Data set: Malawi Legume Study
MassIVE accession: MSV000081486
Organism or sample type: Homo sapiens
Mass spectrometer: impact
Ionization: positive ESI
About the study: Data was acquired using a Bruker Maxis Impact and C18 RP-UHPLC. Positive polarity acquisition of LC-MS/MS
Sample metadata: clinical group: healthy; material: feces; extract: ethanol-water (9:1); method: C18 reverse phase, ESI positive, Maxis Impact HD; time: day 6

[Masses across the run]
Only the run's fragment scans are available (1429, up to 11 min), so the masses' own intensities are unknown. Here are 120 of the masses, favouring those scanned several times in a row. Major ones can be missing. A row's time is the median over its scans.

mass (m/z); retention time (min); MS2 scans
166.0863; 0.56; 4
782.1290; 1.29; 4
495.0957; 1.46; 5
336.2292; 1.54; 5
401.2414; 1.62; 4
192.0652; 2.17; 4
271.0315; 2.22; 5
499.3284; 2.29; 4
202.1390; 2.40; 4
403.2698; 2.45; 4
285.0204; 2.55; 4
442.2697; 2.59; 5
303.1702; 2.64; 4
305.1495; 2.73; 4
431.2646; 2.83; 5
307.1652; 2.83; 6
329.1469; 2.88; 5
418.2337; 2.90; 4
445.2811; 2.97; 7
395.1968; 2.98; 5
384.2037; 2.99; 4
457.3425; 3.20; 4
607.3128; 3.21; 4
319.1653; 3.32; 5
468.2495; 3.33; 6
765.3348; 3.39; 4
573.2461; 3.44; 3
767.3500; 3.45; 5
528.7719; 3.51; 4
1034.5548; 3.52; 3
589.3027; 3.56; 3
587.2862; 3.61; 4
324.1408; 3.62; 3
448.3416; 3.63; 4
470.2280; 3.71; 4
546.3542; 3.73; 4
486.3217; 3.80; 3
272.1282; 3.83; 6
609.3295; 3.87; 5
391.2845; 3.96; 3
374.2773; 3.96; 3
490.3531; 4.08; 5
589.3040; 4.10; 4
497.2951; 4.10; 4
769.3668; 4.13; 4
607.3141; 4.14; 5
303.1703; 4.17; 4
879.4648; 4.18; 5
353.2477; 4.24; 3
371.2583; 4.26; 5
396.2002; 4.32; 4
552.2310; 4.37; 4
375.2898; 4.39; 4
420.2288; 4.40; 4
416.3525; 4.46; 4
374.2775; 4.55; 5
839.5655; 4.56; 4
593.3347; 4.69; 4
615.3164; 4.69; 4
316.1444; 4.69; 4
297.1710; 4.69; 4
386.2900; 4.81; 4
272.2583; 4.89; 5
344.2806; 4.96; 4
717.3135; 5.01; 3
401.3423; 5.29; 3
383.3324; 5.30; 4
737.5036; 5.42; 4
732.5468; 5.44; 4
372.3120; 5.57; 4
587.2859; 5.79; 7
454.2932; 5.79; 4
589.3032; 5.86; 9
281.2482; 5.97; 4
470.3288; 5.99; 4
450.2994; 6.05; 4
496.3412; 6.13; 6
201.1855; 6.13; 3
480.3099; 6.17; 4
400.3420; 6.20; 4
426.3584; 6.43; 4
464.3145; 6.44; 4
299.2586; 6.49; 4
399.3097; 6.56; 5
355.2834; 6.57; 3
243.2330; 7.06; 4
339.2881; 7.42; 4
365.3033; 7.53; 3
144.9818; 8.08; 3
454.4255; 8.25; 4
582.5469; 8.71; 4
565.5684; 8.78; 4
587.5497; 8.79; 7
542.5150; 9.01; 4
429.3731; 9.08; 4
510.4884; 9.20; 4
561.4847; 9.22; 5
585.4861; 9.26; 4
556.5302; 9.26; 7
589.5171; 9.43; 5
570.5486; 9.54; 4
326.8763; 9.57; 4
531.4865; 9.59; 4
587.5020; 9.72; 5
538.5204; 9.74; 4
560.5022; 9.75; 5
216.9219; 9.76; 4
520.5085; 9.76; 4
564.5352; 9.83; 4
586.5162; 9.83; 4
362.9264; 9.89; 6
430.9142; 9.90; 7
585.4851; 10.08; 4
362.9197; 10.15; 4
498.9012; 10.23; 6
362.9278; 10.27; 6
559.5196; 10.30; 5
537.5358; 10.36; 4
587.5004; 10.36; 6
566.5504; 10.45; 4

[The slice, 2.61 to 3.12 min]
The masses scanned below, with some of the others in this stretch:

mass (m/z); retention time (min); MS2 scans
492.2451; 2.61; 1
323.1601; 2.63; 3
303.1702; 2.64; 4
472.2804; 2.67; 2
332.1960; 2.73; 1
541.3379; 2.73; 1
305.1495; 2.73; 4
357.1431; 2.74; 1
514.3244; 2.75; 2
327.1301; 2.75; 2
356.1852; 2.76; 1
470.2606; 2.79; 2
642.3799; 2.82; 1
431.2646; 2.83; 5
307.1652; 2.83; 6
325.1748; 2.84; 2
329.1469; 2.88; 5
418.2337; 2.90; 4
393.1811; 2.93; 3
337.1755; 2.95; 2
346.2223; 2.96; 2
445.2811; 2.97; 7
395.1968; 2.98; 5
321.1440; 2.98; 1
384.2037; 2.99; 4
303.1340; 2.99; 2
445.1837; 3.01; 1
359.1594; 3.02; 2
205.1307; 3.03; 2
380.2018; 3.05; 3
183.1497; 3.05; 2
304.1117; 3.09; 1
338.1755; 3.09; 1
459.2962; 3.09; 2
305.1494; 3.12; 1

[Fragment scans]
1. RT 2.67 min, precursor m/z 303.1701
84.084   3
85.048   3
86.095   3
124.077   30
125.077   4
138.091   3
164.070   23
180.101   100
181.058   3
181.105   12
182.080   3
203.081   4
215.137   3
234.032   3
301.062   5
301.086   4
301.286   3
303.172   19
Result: Ion formula probably C17H23N2O3+. This scan alone may not settle the call.

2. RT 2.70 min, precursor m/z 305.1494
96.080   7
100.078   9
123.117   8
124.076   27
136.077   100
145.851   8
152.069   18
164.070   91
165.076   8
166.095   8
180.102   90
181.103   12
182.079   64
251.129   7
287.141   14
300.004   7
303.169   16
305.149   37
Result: Ion formula probably C16H21N2O4+. This ion alone may not settle the call.

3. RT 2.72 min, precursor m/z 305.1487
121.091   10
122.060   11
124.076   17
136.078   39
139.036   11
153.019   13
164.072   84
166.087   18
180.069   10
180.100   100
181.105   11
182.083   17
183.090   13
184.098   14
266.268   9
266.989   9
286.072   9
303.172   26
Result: Composition C16H21N2O4+; not identified further. This scan alone may not settle the call.

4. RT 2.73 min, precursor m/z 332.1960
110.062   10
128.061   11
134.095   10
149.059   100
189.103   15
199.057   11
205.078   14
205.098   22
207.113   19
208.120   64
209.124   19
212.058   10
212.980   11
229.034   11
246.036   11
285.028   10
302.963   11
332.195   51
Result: Unknown.

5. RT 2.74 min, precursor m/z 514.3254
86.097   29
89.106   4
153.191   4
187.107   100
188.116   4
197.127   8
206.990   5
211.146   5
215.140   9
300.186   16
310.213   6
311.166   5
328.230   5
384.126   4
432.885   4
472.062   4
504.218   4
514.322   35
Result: Ion C24H44N5O7+, likely [M+H]+ of C24H43N5O7; structure open. This scan alone may not settle the call.
Assigned peaks:
- m/z 514.322 C24H44N5O7+ precursor
- m/z 310.213 C16H28N3O3+
- m/z 215.140 C10H19N2O3+
- m/z 86.097 C5H12N+

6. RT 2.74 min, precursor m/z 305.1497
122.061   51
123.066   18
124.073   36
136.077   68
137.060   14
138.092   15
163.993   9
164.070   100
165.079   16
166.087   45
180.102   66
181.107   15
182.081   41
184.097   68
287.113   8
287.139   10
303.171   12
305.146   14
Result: Ion formula probably C16H21N2O4+.
Assigned peaks:
- m/z 287.139 C16H19N2O3+ loss of H2O
- m/z 184.097 C9H14NO3+
- m/z 182.081 C9H12NO3+
- m/z 180.102 C10H14NO2+
- m/z 166.087 C9H12NO2+
- m/z 165.079 C9H11NO2+•
- m/z 164.070 C9H10NO2+
- m/z 138.092 C8H12NO+
- m/z 137.060 C8H9O2+
- m/z 122.061 C7H8NO+

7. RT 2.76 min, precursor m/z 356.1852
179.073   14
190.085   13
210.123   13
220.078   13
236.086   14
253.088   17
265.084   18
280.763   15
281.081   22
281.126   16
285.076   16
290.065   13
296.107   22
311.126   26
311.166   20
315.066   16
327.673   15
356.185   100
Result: Ion formula probably C21H26NO4+.

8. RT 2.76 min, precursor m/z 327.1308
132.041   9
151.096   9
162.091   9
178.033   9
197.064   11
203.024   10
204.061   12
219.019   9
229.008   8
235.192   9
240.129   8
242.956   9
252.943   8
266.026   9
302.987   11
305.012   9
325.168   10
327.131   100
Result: Composition C16H20N2NaO4+; not identified further. This ion alone may not settle the call.

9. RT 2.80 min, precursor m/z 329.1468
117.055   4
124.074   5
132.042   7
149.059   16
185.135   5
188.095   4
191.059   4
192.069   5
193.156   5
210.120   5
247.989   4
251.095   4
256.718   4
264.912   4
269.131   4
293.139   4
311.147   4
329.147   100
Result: Ion formula probably C16H22N2NaO4+. This ion alone may not settle the call.

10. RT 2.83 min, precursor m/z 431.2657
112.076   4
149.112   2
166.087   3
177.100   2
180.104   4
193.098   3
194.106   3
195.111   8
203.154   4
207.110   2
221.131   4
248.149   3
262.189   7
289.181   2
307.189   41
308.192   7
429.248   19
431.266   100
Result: Fragments with one fitting formula: 166.087 C9H12NO2+, 112.076 C6H10NO+.

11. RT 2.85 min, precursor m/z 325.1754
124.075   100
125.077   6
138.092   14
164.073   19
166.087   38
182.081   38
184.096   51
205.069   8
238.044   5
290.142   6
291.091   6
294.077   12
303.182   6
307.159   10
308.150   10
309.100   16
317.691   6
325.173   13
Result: Ion formula probably C16H25N2O5+. This ion alone may not settle the call.
Assigned peaks:
- m/z 325.173 C16H25N2O5+ precursor
- m/z 308.150 C16H22NO5+ loss of NH3
- m/z 184.096 C9H14NO3+
- m/z 182.081 C9H12NO3+
- m/z 166.087 C9H12NO2+
- m/z 138.092 C8H12NO+
- m/z 124.075 C7H10NO+

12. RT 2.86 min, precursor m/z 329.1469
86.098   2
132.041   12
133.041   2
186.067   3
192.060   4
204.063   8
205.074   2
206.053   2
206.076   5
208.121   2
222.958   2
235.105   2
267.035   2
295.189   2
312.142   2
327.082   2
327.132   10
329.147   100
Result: Ion formula probably C16H22N2NaO4+. This ion alone may not settle the call.

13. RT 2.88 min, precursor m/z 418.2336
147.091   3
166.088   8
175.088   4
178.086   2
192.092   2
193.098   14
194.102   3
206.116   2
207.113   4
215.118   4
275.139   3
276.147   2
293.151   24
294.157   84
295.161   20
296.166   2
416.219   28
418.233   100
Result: Ion formula probably C23H28N7O+. This scan alone may not settle the call.

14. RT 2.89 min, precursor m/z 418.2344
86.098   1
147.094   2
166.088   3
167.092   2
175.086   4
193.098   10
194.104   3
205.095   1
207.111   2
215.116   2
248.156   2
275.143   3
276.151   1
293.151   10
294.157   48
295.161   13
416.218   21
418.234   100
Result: Ion formula probably C23H28N7O+. This scan alone may not settle the call.

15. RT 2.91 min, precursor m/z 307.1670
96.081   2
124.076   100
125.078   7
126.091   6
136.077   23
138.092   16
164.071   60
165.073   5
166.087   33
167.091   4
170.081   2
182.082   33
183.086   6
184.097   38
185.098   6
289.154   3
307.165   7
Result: Ion formula probably C16H23N2O4+. This scan alone may not settle the call.
Assigned peaks:
- m/z 307.165 C16H23N2O4+ precursor
- m/z 184.097 C9H14NO3+
- m/z 182.082 C9H12NO3+
- m/z 166.087 C9H12NO2+
- m/z 164.071 C9H10NO2+
- m/z 138.092 C8H12NO+
- m/z 136.077 C8H10NO+
- m/z 126.091 C7H12NO+
- m/z 124.076 C7H10NO+

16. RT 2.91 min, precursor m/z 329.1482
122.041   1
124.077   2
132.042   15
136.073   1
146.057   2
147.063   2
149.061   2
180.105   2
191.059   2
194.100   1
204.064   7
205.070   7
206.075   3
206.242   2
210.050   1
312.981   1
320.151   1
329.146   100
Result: Ion formula probably C16H22N2NaO4+.
Assigned peaks:
- m/z 329.146 C16H22N2NaO4+ precursor
- m/z 204.064 C9H11NNaO3+
- m/z 136.073 C6H11NNaO+
- m/z 132.042 C6H7NNaO+

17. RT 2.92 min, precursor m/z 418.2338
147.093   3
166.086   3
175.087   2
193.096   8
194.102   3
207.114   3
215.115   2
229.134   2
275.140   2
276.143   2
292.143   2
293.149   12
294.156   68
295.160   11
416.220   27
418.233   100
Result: Ion formula probably C23H28N7O+. This scan alone may not settle the call.

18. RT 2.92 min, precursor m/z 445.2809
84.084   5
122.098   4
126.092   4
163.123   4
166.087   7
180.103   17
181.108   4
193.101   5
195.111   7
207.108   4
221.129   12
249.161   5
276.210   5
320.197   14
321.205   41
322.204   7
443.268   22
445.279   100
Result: Fragments with one fitting formula: 163.123 C10H15N2+, 126.092 C7H12NO+.

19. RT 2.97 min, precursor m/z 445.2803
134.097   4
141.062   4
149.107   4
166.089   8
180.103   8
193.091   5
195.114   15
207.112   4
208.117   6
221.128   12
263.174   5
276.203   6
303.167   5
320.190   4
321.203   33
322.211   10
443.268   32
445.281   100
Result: Fragments with one fitting formula: 134.097 C9H12N+.

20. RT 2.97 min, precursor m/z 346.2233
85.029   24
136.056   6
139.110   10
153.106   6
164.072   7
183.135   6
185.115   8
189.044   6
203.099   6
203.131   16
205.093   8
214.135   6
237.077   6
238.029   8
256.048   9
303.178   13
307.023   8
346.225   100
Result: Ion formula probably C17H32NO6+. This scan alone may not settle the call.

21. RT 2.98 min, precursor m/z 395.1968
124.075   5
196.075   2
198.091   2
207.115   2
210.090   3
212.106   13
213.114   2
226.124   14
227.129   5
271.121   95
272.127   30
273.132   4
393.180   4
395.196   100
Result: Ion C23H27N2O4+, likely [M+H]+ of C23H26N2O4; structure open. This scan alone may not settle the call.
Assigned peaks:
- m/z 395.196 C23H27N2O4+ precursor
- m/z 271.121 C16H17NO3+•
- m/z 226.124 C15H16NO+
- m/z 212.106 C14H14NO+
- m/z 124.075 C7H10NO+

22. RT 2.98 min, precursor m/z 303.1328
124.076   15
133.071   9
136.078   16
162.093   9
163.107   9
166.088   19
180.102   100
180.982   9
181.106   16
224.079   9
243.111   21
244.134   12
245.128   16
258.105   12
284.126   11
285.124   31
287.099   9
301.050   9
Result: Ion formula probably C16H19N2O4+. This scan alone may not settle the call.
Assigned peaks:
- m/z 285.124 C16H17N2O3+ loss of H2O
- m/z 245.128 C14H17N2O2+ loss of C2H2O2
- m/z 244.134 C15H18NO2+ loss of CHNO2
- m/z 180.102 C10H14NO2+
- m/z 124.076 C7H10NO+

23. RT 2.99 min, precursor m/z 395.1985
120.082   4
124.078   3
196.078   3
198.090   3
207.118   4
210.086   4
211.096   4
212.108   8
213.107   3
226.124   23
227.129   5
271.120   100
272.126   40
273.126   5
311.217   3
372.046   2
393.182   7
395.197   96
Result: Ion formula probably C23H27N2O4+. This scan alone may not settle the call.
Assigned peaks:
- m/z 395.197 C23H27N2O4+ precursor
- m/z 271.120 C16H17NO3+•
- m/z 212.108 C14H14NO+
- m/z 211.096 C11H15O4+

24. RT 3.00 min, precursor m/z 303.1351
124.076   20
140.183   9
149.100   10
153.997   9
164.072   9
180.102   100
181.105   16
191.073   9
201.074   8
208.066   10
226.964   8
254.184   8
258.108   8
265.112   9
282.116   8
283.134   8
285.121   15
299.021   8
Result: Ion formula probably C16H19N2O4+. This scan alone may not settle the call.
Assigned peaks:
- m/z 180.102 C10H14NO2+
- m/z 164.072 C9H10NO2+
- m/z 124.076 C7H10NO+

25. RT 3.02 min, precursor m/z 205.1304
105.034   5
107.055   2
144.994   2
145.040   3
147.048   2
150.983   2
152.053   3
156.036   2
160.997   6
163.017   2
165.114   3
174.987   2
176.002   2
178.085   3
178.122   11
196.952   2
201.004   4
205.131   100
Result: Ion formula probably C10H18N2NaO+. This scan alone may not settle the call.

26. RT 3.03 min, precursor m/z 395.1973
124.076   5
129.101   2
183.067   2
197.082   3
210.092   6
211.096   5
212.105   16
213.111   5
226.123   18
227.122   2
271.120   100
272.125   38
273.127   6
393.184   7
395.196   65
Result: Ion formula probably C23H27N2O4+. This scan alone may not settle the call.
Assigned peaks:
- m/z 395.196 C23H27N2O4+ precursor
- m/z 271.120 C16H17NO3+•
- m/z 226.123 C15H16NO+
- m/z 212.105 C11H16O4+•
- m/z 211.096 C11H15O4+
- m/z 210.092 C14H12NO+
- m/z 124.076 C7H10NO+

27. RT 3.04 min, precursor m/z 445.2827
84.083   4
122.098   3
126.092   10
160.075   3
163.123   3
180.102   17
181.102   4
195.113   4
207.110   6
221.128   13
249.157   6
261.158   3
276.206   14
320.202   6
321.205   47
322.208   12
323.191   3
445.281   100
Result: Fragments with one fitting formula: 163.123 C10H15N2+, 126.092 C7H12NO+.

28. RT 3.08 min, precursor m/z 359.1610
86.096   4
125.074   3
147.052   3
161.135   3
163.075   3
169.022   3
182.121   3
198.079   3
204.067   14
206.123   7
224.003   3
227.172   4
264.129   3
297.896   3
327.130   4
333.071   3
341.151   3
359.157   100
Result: Mass differences fit H2O to 341.151. Fragments with one fitting formula: 86.096 C5H12N+.

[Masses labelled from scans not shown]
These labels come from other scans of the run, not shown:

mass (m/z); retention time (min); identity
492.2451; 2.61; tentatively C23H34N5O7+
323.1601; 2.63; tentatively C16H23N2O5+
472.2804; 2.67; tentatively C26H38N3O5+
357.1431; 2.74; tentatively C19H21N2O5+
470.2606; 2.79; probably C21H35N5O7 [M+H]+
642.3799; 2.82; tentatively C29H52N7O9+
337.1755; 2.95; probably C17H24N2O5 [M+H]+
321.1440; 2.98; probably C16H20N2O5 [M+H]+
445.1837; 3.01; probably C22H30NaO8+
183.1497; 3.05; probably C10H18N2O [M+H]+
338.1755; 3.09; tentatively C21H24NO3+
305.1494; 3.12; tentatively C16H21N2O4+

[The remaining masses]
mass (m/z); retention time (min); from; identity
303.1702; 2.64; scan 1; tentatively C17H23N2O3+
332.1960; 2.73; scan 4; no label
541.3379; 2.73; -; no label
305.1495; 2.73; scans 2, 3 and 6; tentatively C16H21N2O4+
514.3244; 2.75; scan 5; probably C24H43N5O7 [M+H]+
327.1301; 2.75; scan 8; probably C16H20N2NaO4+
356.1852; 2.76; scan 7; tentatively C21H26NO4+
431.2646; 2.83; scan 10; no label
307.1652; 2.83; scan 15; tentatively C16H23N2O4+
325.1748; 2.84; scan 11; tentatively C16H25N2O5+
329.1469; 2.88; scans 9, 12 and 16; tentatively C16H22N2NaO4+
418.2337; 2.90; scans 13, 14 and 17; tentatively C23H28N7O+
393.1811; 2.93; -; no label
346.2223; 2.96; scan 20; tentatively C17H32NO6+
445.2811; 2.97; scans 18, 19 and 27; no label
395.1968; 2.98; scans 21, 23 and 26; probably C23H26N2O4 [M+H]+
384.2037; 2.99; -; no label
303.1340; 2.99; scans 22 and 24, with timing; probably [M+H-H2O]+ of the molecule that gives 321.1440 (C16H20N2O5)
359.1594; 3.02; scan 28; no label
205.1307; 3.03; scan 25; tentatively C10H18N2NaO+
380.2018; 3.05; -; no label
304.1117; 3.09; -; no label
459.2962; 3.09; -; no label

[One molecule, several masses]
- At 2.98 min, 2 masses probably come from one molecule, C16H20N2O5: 321.1440 [M+H]+ and 303.1340 [M+H-H2O]+.